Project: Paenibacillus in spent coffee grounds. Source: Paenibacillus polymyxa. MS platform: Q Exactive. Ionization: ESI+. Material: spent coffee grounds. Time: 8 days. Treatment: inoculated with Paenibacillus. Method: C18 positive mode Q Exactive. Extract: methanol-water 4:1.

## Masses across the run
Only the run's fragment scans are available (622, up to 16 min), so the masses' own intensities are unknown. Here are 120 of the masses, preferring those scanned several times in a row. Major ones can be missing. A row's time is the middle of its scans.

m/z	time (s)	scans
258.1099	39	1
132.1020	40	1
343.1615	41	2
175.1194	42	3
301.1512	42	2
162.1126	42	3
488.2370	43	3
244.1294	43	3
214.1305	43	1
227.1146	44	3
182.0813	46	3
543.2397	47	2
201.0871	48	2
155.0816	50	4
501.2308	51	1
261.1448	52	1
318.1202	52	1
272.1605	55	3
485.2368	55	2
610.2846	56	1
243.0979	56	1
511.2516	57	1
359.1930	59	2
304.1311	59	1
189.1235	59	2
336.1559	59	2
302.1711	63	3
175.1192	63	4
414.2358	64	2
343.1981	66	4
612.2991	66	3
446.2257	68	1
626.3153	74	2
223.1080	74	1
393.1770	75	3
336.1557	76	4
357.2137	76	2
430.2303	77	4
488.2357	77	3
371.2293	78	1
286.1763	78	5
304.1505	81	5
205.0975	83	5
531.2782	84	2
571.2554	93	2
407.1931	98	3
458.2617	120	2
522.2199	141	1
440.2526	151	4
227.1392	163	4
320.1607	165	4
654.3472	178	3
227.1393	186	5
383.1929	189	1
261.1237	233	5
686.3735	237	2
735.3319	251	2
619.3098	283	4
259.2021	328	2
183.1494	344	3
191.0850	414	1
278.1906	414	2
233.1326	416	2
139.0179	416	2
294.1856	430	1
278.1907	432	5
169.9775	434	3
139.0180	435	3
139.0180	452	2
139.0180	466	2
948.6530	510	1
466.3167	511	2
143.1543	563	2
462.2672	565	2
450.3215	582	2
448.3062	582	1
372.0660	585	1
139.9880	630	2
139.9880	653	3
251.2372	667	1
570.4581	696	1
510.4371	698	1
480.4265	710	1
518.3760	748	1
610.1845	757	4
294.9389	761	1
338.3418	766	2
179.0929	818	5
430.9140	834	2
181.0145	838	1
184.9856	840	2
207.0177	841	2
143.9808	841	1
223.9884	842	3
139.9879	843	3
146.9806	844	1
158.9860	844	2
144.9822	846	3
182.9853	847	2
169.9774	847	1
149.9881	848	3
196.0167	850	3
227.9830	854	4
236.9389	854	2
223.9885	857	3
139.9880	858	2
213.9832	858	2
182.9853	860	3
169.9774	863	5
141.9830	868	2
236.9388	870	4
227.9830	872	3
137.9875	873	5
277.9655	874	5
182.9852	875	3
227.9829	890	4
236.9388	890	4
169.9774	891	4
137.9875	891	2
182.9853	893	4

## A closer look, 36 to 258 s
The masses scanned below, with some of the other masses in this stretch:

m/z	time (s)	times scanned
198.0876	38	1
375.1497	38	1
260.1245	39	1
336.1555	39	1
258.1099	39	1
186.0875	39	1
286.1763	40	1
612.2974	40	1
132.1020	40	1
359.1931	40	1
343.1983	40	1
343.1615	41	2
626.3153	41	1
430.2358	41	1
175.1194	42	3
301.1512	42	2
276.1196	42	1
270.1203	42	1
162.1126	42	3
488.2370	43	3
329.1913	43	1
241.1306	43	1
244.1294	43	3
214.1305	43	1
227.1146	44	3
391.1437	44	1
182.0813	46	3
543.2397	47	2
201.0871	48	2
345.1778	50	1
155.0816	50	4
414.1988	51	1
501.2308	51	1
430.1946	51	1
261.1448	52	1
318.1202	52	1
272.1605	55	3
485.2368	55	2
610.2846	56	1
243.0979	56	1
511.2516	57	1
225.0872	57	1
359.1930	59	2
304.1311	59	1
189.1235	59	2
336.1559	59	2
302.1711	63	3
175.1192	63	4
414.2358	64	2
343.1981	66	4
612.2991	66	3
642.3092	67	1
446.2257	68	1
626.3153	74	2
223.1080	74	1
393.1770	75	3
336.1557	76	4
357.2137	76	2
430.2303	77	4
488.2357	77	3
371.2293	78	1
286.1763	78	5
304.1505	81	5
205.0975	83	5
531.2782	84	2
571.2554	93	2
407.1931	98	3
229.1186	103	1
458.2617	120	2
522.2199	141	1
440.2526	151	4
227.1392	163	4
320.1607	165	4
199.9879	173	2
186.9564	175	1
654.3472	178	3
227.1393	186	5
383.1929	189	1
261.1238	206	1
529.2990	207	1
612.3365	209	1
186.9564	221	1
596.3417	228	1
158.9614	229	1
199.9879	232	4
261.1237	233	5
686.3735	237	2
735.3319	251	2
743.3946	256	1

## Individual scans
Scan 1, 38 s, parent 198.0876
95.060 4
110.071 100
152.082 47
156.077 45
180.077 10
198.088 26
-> N-Acetylhistidine, C8H11N3O3, [M+H]+, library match (level 2). SMILES CC(=O)NC(Cc1cnc[nH]1)C(=O)O Regioisomers cannot be ruled out by MS2. Belongs to Organic acids and derivatives > Carboxylic acids and derivatives.
Annotated peaks: 95.060: C5H7N2+; 110.071: C5H8N3+ histidine immonium; 152.082: C7H10N3O+ (loss of CH2O2); 156.077: C6H10N3O2+ (loss of C2H2O); 180.077: C8H10N3O2+ (loss of H2O); 198.088: C8H12N3O3+ (precursor)

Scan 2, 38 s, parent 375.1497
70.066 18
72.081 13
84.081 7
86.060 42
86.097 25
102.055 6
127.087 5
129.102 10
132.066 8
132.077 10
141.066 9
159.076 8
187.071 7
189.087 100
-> Low-mass fragments fit 159.076 C6H11N2O3+, 141.066 C6H9N2O2+, 132.066 C5H10NO3+, 129.102 C6H13N2O+, 127.087 C6H11N2O+, 102.055 C4H8NO2+, 86.097 C5H12N+, 86.060 C4H8NO+, 84.081 C5H10N+, 72.081 C4H10N+, 70.066 C4H8N+.

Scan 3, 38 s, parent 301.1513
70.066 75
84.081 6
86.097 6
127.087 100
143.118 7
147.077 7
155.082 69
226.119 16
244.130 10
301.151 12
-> C12H21N4O5+; most likely C12H20N4O5 as [M+H]+. No structure assigned. Class: Polypeptides.
Annotated peaks: 70.066: C4H8N+; 84.081: C5H10N+; 86.097: C5H12N+; 127.087: C6H11N2O+; 143.118: C7H15N2O+; 147.077: C5H11N2O3+; 155.082: C7H11N2O2+; 226.119: C10H16N3O3+ (loss of C2H5NO2); 244.130: C10H18N3O4+ (loss of C2H3NO); 301.151: C12H21N4O5+ (precursor)

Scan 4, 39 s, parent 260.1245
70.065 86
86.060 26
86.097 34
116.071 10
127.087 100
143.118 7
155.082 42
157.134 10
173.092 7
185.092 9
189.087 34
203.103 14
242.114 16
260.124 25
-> Ion formula C10H18N3O5+; adduct and structure open.
Annotated peaks: 70.065: C4H8N+; 86.060: C4H8NO+; 86.097: C5H12N+; 116.071: C5H10NO2+; 127.087: C6H11N2O+; 143.118: C7H15N2O+; 155.082: C7H11N2O2+; 157.134: C8H17N2O+; 173.092: C7H13N2O3+ (loss of C3H5NO2); 185.092: C8H13N2O3+ (loss of C2H5NO2); 189.087: C7H13N2O4+ (loss of C3H5NO); 203.103: C8H15N2O4+ (loss of C2H3NO); 242.114: C10H16N3O4+ (loss of H2O); 260.124: C10H18N3O5+ (precursor)

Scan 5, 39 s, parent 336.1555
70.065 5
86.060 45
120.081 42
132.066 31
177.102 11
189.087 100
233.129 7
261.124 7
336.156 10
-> C16H22N3O5+; most likely C16H21N3O5 as [M+H]+. No structure assigned. Class: Carboxylic acids and derivatives.
Annotated peaks: 70.065: C4H8N+; 86.060: C4H8NO+; 120.081: C8H10N+; 132.066: C5H10NO3+; 177.102: C10H13N2O+; 189.087: C7H13N2O4+; 233.129: C13H17N2O2+; 261.124: C14H17N2O3+ (loss of C2H5NO2); 336.156: C16H22N3O5+ (precursor)
Possible structures for C16H21N3O5 [M+H]+ (probability): NC(Cc1ccccc1)C(=O)NCC(=O)N1CC(O)CC1C(=O)O (in silico), p=0.21; other, p=0.79

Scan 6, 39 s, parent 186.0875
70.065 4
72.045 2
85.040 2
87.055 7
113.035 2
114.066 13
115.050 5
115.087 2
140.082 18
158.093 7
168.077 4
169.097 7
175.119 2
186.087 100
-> Ion formula C7H12N3O3+; adduct and structure open.
Annotated peaks: 70.065: C4H8N+; 72.045: C3H6NO+; 85.040: C3H5N2O+; 87.055: C3H7N2O+ (loss of C4H5NO2); 113.035: C4H5N2O2+ (loss of C3H7NO); 114.066: C4H8N3O+ (loss of C3H4O2); 115.050: C4H7N2O2+ (loss of C3H5NO); 115.087: C5H11N2O+ (loss of C2HNO2); 140.082: C6H10N3O+ (loss of CH2O2); 158.093: C6H12N3O2+ (loss of CO); 168.077: C7H10N3O2+ (loss of H2O); 186.087: C7H12N3O3+ (precursor)

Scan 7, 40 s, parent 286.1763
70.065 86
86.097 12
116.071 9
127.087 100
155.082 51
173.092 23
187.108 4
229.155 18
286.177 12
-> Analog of diprotin A (CCC(C)C(N)C(=O)N1CCCC1C(=O)NC(C(=O)O)C(C)CC); mass difference -56.0626, -C4H8. So [M+H]+ of C13H23N3O4. The scaffold is a hypothesis.
Annotated peaks: 70.065: C4H8N+; 86.097: C5H12N+; 116.071: C5H10NO2+; 127.087: C6H11N2O+; 155.082: C7H11N2O2+; 173.092: C7H13N2O3+; 229.155: C11H21N2O3+ (loss of C2H3NO); 286.177: C13H24N3O4+ (precursor)

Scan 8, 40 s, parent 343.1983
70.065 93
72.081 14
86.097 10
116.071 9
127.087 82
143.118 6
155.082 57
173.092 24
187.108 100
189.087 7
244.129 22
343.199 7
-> C15H27N4O5+; most likely C15H26N4O5 as [M+H]+. No structure assigned. Class: Polypeptides.
Annotated peaks: 70.065: C4H8N+; 72.081: C4H10N+; 86.097: C5H12N+; 116.071: C5H10NO2+; 127.087: C6H11N2O+; 143.118: C7H15N2O+; 155.082: C7H11N2O2+; 173.092: C7H13N2O3+; 187.108: C8H15N2O3+; 189.087: C7H13N2O4+; 244.129: C10H18N3O4+ (loss of C5H9NO); 343.199: C15H27N4O5+ (precursor)
Possible structures for C15H26N4O5 [M+H]+ (probability): CC(NC(=O)C1CCCN1C(=O)CNC(=O)C(N)C(C)C)C(=O)O (in silico), p=0.23; other, p=0.77

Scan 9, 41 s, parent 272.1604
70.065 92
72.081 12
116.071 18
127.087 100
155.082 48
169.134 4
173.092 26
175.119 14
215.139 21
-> Tentatively Gly-Pro-Val, CC(C)C(NC(=O)C1CCCN1C(=O)CN)C(=O)O or a related isomer (C12H21N3O4, [M+H]+). Class: Polypeptides.
Annotated peaks: 70.065: C4H8N+; 72.081: C4H10N+; 116.071: C5H10NO2+; 127.087: C6H11N2O+; 155.082: C7H11N2O2+; 169.134: C9H17N2O+; 173.092: C7H13N2O3+ (loss of C5H9NO); 215.139: C10H19N2O3+ (loss of C2H3NO)

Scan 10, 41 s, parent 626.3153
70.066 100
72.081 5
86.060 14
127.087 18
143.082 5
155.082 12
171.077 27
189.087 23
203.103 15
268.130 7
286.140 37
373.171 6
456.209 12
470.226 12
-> C27H44N7O10+; most likely C27H43N7O10 as [M+H]+. No structure assigned. Class: Polypeptides.
Annotated peaks: 70.066: C4H8N+; 72.081: C4H10N+; 86.060: C4H8NO+; 127.087: C6H11N2O+; 143.082: C6H11N2O2+; 155.082: C7H11N2O2+; 171.077: C7H11N2O3+; 189.087: C7H13N2O4+; 203.103: C8H15N2O4+; 286.140: C12H20N3O5+; 373.171: C15H25N4O7+; 456.209: C19H30N5O8+; 470.226: C20H32N5O8+

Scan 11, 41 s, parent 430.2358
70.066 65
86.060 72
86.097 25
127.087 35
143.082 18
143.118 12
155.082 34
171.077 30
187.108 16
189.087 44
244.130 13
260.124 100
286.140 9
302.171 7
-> Low-mass fragments fit 171.077 C7H11N2O3+, 155.082 C7H11N2O2+, 143.118 C7H15N2O+, 143.082 C6H11N2O2+, 127.087 C6H11N2O+, 86.097 C5H12N+, 86.060 C4H8NO+, 70.066 C4H8N+. Tentative formulas, best first: C20H36N3O5S+, score 0.13.

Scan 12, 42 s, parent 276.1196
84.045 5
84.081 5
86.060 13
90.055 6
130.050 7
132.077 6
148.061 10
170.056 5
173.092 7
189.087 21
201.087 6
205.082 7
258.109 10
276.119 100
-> Ion formula C10H18N3O6+; adduct and structure open.
Annotated peaks: 84.045: C4H6NO+; 84.081: C5H10N+; 86.060: C4H8NO+; 90.055: C3H8NO2+; 130.050: C5H8NO3+; 132.077: C4H10N3O2+; 148.061: C5H10NO4+; 170.056: C6H8N3O3+; 173.092: C7H13N2O3+; 189.087: C7H13N2O4+ (loss of C3H5NO2); 201.087: C8H13N2O4+ (loss of C2H5NO2); 205.082: C7H13N2O5+ (loss of C3H5NO); 258.109: C10H16N3O5+ (loss of H2O); 276.119: C10H18N3O6+ (precursor)

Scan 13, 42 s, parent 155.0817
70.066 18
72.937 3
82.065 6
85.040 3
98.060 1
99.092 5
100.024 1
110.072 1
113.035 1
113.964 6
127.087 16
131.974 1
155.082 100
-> Ion formula C7H11N2O2+; adduct and structure open. Class: Carboxylic acids and derivatives. Possibly formed in the source.
Annotated peaks: 70.066: C4H8N+ (loss of C3H3NO2); 82.065: C5H8N+ (loss of C2H3NO2); 85.040: C3H5N2O+ (loss of C4H6O); 98.060: C5H8NO+ (loss of C2H3NO); 99.092: C5H11N2+ (loss of C2O2); 113.035: C4H5N2O2+ (loss of C3H6); 127.087: C6H11N2O+ (loss of CO); 155.082: C7H11N2O2+ (precursor)

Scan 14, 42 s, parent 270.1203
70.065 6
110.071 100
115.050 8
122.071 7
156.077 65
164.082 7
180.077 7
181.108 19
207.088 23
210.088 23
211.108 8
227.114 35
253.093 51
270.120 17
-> C10H16N5O4+; most likely C10H15N5O4 as [M+H]+. No structure assigned. Class: Carboxylic acids and derivatives.
Annotated peaks: 70.065: C4H8N+; 110.071: C5H8N3+; 115.050: C4H7N2O2+; 122.071: C6H8N3+; 156.077: C6H10N3O2+; 164.082: C8H10N3O+; 180.077: C8H10N3O2+ (loss of C2H6N2O2); 181.108: C8H13N4O+ (loss of C2H3NO3); 207.088: C9H11N4O2+ (loss of CH5NO2); 210.088: C9H12N3O3+ (loss of CH4N2O); 227.114: C9H15N4O3+ (loss of HNCO); 253.093: C10H13N4O4+ (loss of NH3); 270.120: C10H16N5O4+ (precursor)
Possible structures for C10H15N5O4 [M+H]+ (probability): NC(=O)NCCC(=O)NC(Cc1c[nH]cn1)C(=O)O (in silico), p=0.23; other, p=0.77

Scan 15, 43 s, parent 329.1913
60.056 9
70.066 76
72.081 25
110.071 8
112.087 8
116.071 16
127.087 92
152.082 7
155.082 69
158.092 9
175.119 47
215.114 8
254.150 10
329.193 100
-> Low-mass fragments fit 158.092 C6H12N3O2+, 155.082 C7H11N2O2+, 127.087 C6H11N2O+, 116.071 C5H10NO2+, 112.087 C5H10N3+, 110.071 C5H8N3+, 72.081 C4H10N+, 70.066 C4H8N+.

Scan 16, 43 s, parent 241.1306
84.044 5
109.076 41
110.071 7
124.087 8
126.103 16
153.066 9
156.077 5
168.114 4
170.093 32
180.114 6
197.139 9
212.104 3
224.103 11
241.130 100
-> C10H16N4O3, seen as [M+H]+. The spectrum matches Anserine, Cn1cncc1CC(NC(=O)CCN)C(=O)O (MSI level 2). Class: Organic acids and derivatives > Peptidomimetics.
Annotated peaks: 109.076: C6H9N2+; 124.087: C6H10N3+; 126.103: C6H12N3+; 153.066: C7H9N2O2+ from *C(Cc1cncn1C)C(=O)O; 168.114: C8H14N3O+ (loss of C2H3NO2); 170.093: C7H12N3O2+ from *NC(Cc1cncn1C)C(=O)O; 180.114: C9H14N3O+ (loss of CH3NO2); 197.139: C9H17N4O+ (loss of CO2); 212.104: C9H14N3O3+ (loss of CH3N); 224.103: C10H14N3O3+ (loss of NH3); 241.130: C10H17N4O3+ (precursor)

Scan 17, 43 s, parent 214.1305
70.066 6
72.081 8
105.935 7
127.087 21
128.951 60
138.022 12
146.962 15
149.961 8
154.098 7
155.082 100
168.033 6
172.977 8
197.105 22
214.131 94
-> C8H16N5O2+; most likely C8H15N5O2 as [M+H]+. No structure assigned. Class: Carboxylic acids and derivatives. A better scan would help confirm this.
Annotated peaks: 70.066: C4H8N+; 72.081: C4H10N+; 127.087: C6H11N2O+ (loss of C2H5N3O); 154.098: C7H12N3O+ (loss of CH4N2O); 155.082: C7H11N2O2+ (loss of CH5N3); 214.131: C8H16N5O2+ (precursor)
Possible structures for C8H15N5O2 [M+H]+ (probability): 2-[3-[(2S)-3,6-dioxopiperazin-2-yl]propyl]guanidine, NC(N)=NCCCC1NC(=O)CNC1=O, p=0.33; CNC(=O)C(CCCN=C(N)N)N=C=O, p=0.05; other, p=0.62

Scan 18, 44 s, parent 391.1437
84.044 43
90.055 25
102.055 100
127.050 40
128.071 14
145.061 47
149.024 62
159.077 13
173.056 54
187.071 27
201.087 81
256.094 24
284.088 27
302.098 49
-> Low-mass fragments fit 173.056 C6H9N2O4+, 159.077 C6H11N2O3+, 145.061 C5H9N2O3+, 128.071 C6H10NO2+, 127.050 C5H7N2O2+, 102.055 C4H8NO2+, 90.055 C3H8NO2+, 84.044 C4H6NO+.

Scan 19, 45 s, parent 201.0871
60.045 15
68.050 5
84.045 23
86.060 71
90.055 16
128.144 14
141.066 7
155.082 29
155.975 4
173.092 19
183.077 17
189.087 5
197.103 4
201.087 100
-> Ion formula C8H13N2O4+; adduct and structure open. Class: Carboxylic acids and derivatives.
Annotated peaks: 60.045: C2H6NO+; 68.050: C4H6N+; 84.045: C4H6NO+; 86.060: C4H8NO+; 90.055: C3H8NO2+; 141.066: C6H9N2O2+ (loss of C2H4O2); 155.082: C7H11N2O2+ (loss of CH2O2); 173.092: C7H13N2O3+ (loss of CO); 183.077: C8H11N2O3+ (loss of H2O); 201.087: C8H13N2O4+ (precursor)

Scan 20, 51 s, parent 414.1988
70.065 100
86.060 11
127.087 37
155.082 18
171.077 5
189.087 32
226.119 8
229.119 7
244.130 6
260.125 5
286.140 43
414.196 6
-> C17H28N5O7+; most likely C17H27N5O7 as [M+H]+. No structure assigned.
Annotated peaks: 70.065: C4H8N+; 86.060: C4H8NO+; 127.087: C6H11N2O+; 155.082: C7H11N2O2+; 171.077: C7H11N2O3+; 189.087: C7H13N2O4+; 226.119: C10H16N3O3+; 229.119: C10H17N2O4+; 244.130: C10H18N3O4+; 260.125: C10H18N3O5+; 286.140: C12H20N3O5+; 414.196: C17H28N5O7+ (precursor)

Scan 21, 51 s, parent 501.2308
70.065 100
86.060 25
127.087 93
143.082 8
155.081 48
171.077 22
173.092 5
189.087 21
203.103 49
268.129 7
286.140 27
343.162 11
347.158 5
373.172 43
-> Low-mass fragments fit 171.077 C7H11N2O3+, 155.081 C7H11N2O2+, 143.082 C6H11N2O2+, 127.087 C6H11N2O+, 86.060 C4H8NO+, 70.065 C4H8N+.

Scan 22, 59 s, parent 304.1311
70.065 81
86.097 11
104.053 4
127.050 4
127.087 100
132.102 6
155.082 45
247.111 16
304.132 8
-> C12H22N3O4S+; most likely C12H21N3O4S as [M+H]+. No structure assigned.
Annotated peaks: 70.065: C4H8N+; 86.097: C5H12N+; 104.053: C4H10NS+; 127.050: C5H7N2O2+; 127.087: C6H11N2O+; 132.102: C6H14NO2+; 155.082: C7H11N2O2+; 247.111: C10H19N2O3S+ (loss of C2H3NO); 304.132: C12H22N3O4S+ (precursor)
Possible structures for C12H21N3O4S [M+H]+ (probability): Gly-Pro-Met, CSCCC(NC(=O)C1CCCN1C(=O)CN)C(=O)O, p=0.13; other, p=0.87

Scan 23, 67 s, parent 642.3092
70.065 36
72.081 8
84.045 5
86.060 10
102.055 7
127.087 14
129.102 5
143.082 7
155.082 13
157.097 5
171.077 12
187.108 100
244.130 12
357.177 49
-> C27H44N7O11+; most likely C27H43N7O11 as [M+H]+. No structure assigned.
Annotated peaks: 70.065: C4H8N+; 72.081: C4H10N+; 84.045: C4H6NO+; 86.060: C4H8NO+; 102.055: C4H8NO2+; 127.087: C6H11N2O+; 129.102: C6H13N2O+; 143.082: C6H11N2O2+; 155.082: C7H11N2O2+; 157.097: C7H13N2O2+; 171.077: C7H11N2O3+; 187.108: C8H15N2O3+; 244.130: C10H18N3O4+

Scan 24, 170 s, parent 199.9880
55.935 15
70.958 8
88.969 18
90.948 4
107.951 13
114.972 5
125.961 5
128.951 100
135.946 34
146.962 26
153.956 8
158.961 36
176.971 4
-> Reads as inorganic or metal-containing ion.

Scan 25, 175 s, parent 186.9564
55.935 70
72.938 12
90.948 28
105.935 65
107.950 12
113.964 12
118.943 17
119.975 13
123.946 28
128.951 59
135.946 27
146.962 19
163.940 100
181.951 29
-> Reads as inorganic or metal-containing ion.

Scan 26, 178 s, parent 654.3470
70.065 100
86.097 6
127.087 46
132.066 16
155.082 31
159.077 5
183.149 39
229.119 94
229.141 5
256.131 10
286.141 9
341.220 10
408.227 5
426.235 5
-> C29H48N7O10+; most likely C29H47N7O10 as [M+H]+. No structure assigned. Class: Polypeptides.
Annotated peaks: 70.065: C4H8N+; 86.097: C5H12N+; 127.087: C6H11N2O+; 132.066: C5H10NO3+; 155.082: C7H11N2O2+; 159.077: C6H11N2O3+; 183.149: C10H19N2O+; 229.119: C10H17N2O4+; 229.141: C8H17N6O2+; 256.131: C12H14N7+

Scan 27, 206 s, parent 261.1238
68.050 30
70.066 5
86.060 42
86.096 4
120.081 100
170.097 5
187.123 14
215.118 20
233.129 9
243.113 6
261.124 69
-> Likely cyclo(-L-Phe-D-6-Hyp), O=C1C(Cc2ccccc2)N=C(O)C2(O)CCCN12 or a close isomer (C14H16N2O3, [M+H]+). Class: Carboxylic acids and derivatives.
Annotated peaks: 68.050: C4H6N+; 70.066: C4H8N+; 86.060: C4H8NO+; 86.096: C5H12N+; 120.081: C8H10N+; 170.097: C12H12N+ (loss of C2H5NO3); 187.123: C12H15N2+ (loss of C2H2O3); 215.118: C13H15N2O+ (loss of CH2O2); 233.129: C13H17N2O2+ (loss of CO); 243.113: C14H15N2O2+ (loss of H2O); 261.124: C14H17N2O3+ (precursor)

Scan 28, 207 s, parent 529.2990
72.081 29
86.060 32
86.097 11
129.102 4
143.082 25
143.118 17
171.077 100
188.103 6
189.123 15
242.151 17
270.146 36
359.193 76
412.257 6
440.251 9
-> C23H41N6O8+; most likely C23H40N6O8 as [M+H]+. No structure assigned. Class: Carboxylic acids and derivatives.
Annotated peaks: 72.081: C4H10N+; 86.060: C4H8NO+; 86.097: C5H12N+; 129.102: C6H13N2O+; 143.082: C6H11N2O2+; 143.118: C7H15N2O+; 171.077: C7H11N2O3+; 188.103: C7H14N3O3+; 189.123: C8H17N2O3+; 242.151: C11H20N3O3+; 270.146: C12H20N3O4+; 359.193: C15H27N4O6+; 440.251: C20H34N5O6+ (loss of C3H7NO2)

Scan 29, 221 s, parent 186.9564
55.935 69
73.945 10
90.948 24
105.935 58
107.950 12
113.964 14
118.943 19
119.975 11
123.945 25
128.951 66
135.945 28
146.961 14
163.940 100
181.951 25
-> Reads as inorganic or metal-containing ion.

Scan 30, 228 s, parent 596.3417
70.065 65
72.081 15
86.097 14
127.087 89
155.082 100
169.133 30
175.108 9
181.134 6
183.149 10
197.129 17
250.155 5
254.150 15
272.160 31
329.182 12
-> C27H46N7O8+; most likely C27H45N7O8 as [M+H]+. No structure assigned. Class: Polypeptides.
Annotated peaks: 70.065: C4H8N+; 72.081: C4H10N+; 86.097: C5H12N+; 127.087: C6H11N2O+; 155.082: C7H11N2O2+; 169.133: C9H17N2O+; 175.108: C7H15N2O3+; 181.134: C10H17N2O+; 183.149: C10H19N2O+; 197.129: C10H17N2O2+; 250.155: C13H20N3O2+; 254.150: C12H20N3O3+; 272.160: C12H22N3O4+; 329.182: C14H25N4O5+
Possible structures for C27H45N7O8 [M+H]+ (probability): CC(C)CC(NC(=O)C1CCCN1C(=O)CN)C(=O)NCC(=O)N1CCCC1C(=O)NC(C(=O)NCC(=O)O)C(C)C (in silico), p=0.10; other, p=0.90

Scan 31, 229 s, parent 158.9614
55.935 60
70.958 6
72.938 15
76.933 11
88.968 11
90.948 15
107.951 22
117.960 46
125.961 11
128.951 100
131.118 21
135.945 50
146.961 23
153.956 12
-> Reads as salt cluster ion.

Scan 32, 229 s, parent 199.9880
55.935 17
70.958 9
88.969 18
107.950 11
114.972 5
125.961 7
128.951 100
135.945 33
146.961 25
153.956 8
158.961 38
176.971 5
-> Reads as inorganic or metal-containing ion.

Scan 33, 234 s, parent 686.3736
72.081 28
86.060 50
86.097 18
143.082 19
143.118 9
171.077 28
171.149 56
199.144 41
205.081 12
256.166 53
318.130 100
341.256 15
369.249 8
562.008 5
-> C30H52N7O11+; most likely C30H51N7O11 as [M+H]+. No structure assigned.
Annotated peaks: 72.081: C4H10N+; 86.060: C4H8NO+; 86.097: C5H12N+; 143.082: C6H11N2O2+; 143.118: C7H15N2O+; 171.077: C7H11N2O3+; 171.149: C9H19N2O+; 199.144: C10H19N2O2+; 205.081: C7H13N2O5+; 256.166: C12H22N3O3+; 318.130: C12H20N3O7+; 341.256: C17H33N4O3+

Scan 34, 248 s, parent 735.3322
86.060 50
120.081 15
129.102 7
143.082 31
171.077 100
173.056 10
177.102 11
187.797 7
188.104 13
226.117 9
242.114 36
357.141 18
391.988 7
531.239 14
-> C32H47N8O12+; most likely C32H46N8O12 as [M+H]+. No structure assigned. A better scan would help confirm this.
Annotated peaks: 86.060: C4H8NO+; 120.081: C8H10N+; 129.102: C6H13N2O+; 143.082: C6H11N2O2+; 171.077: C7H11N2O3+; 177.102: C10H13N2O+; 242.114: C10H16N3O4+; 531.239: C21H35N6O10+
Possible structures for C32H46N8O12 [M+H]+ (probability): CC(NC(=O)CNC(=O)C1CC(O)CN1C(=O)C(Cc1ccccc1)NC(=O)CN)C(=O)NC(CC(=O)O)C(=O)NCC(=O)NC(C(=O)O)C(C)C (in silico), p=0.10; other, p=0.90

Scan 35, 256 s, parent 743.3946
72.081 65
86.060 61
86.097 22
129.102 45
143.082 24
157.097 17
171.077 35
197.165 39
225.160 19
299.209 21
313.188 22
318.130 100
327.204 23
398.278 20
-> Low-mass fragments fit 171.077 C7H11N2O3+, 157.097 C7H13N2O2+, 143.082 C6H11N2O2+, 129.102 C6H13N2O+, 86.097 C5H12N+, 86.060 C4H8NO+, 72.081 C4H10N+.

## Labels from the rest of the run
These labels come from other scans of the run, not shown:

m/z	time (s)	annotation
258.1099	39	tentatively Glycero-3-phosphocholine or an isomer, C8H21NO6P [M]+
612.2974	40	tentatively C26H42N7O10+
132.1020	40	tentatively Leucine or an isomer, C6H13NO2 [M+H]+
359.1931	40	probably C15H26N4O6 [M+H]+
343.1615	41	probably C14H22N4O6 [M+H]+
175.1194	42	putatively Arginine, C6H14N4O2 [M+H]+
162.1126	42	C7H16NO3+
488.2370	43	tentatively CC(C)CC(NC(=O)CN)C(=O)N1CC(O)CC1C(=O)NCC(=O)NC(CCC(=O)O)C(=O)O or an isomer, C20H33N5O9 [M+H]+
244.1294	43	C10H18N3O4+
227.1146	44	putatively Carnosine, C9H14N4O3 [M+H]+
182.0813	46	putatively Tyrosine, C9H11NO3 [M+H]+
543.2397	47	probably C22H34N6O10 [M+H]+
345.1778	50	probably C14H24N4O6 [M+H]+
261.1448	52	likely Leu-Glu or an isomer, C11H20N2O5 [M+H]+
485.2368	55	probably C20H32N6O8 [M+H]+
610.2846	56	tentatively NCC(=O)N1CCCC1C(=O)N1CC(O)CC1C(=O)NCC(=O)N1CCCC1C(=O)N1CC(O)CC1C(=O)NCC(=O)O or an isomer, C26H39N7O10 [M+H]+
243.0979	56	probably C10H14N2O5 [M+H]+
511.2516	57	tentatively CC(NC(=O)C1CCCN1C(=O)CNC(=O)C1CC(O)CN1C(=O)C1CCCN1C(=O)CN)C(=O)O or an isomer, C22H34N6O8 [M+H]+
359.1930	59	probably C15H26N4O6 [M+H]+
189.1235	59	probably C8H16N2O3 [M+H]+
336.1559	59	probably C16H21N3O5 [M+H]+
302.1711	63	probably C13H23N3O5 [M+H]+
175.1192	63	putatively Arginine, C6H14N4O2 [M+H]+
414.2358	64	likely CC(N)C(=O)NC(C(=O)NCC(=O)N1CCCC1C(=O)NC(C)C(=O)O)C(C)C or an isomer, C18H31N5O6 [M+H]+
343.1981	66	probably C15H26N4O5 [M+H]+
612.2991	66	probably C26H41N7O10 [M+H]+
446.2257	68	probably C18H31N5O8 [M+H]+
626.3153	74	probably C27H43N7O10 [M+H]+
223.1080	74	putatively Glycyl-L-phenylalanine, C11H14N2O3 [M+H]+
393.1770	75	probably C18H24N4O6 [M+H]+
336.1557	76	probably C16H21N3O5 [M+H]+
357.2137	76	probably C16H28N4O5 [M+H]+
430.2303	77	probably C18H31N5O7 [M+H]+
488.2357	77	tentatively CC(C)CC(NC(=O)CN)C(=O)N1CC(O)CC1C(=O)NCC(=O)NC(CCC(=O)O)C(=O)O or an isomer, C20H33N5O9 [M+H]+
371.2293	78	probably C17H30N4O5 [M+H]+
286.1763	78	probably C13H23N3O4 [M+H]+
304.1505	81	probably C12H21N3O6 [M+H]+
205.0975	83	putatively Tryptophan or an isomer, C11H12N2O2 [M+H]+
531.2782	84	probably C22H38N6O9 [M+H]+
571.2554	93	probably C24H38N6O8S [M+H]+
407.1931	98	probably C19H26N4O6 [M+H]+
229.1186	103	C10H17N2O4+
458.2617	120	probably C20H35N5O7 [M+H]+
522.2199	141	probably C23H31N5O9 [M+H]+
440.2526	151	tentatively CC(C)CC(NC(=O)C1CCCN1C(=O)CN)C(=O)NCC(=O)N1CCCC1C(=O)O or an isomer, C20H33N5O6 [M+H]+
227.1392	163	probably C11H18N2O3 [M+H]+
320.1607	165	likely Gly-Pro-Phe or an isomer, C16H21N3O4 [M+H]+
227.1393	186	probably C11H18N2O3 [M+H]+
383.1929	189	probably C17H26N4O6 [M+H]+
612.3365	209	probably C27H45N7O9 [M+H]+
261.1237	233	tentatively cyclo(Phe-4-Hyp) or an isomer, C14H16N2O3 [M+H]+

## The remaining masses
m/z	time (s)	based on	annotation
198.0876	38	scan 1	putatively N-Acetylhistidine, C8H11N3O3 [M+H]+
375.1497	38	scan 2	no label
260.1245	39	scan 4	C10H18N3O5+
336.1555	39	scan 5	probably C16H21N3O5 [M+H]+
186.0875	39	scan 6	C7H12N3O3+
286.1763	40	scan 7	probably C13H23N3O4 [M+H]+
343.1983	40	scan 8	probably C15H26N4O5 [M+H]+
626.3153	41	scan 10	probably C27H43N7O10 [M+H]+
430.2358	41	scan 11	no label
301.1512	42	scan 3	probably C12H20N4O5 [M+H]+
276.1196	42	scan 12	C10H18N3O6+
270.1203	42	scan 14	probably C10H15N5O4 [M+H]+
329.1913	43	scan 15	no label
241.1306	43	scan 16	putatively Anserine, C10H16N4O3 [M+H]+
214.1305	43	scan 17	probably C8H15N5O2 [M+H]+
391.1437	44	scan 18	no label
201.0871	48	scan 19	C8H13N2O4+
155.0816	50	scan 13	C7H11N2O2+
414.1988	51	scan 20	probably C17H27N5O7 [M+H]+
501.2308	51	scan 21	no label
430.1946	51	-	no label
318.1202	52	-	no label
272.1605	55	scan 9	tentatively Gly-Pro-Val or an isomer, C12H21N3O4 [M+H]+
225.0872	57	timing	probably [M+H-H2O]+ of the molecule that gives 243.0979 (C10H14N2O5)
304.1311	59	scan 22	probably C12H21N3O4S [M+H]+
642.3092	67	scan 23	probably C27H43N7O11 [M+H]+
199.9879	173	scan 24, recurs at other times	probably an inorganic or metal-containing ion (perhaps background, or a peak's tail)
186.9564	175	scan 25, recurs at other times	probably an inorganic or metal-containing ion (perhaps background, or a peak's tail)
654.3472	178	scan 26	probably C29H47N7O10 [M+H]+
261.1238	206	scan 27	likely cyclo(-L-Phe-D-6-Hyp) or an isomer, C14H16N2O3 [M+H]+
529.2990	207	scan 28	probably C23H40N6O8 [M+H]+
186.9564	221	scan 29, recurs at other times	probably an inorganic or metal-containing ion (perhaps background, or a peak's tail)
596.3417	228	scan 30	probably C27H45N7O8 [M+H]+
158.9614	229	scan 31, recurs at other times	probably a salt cluster ion (perhaps background, or a peak's tail)
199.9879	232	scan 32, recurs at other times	probably an inorganic or metal-containing ion (perhaps background, or a peak's tail)
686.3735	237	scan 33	probably C30H51N7O11 [M+H]+
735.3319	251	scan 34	probably C32H46N8O12 [M+H]+
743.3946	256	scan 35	no label

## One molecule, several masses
- At 56 s, 2 masses probably come from one molecule, C10H14N2O5: 243.0979 [M+H]+ and 225.0872 [M+H-H2O]+.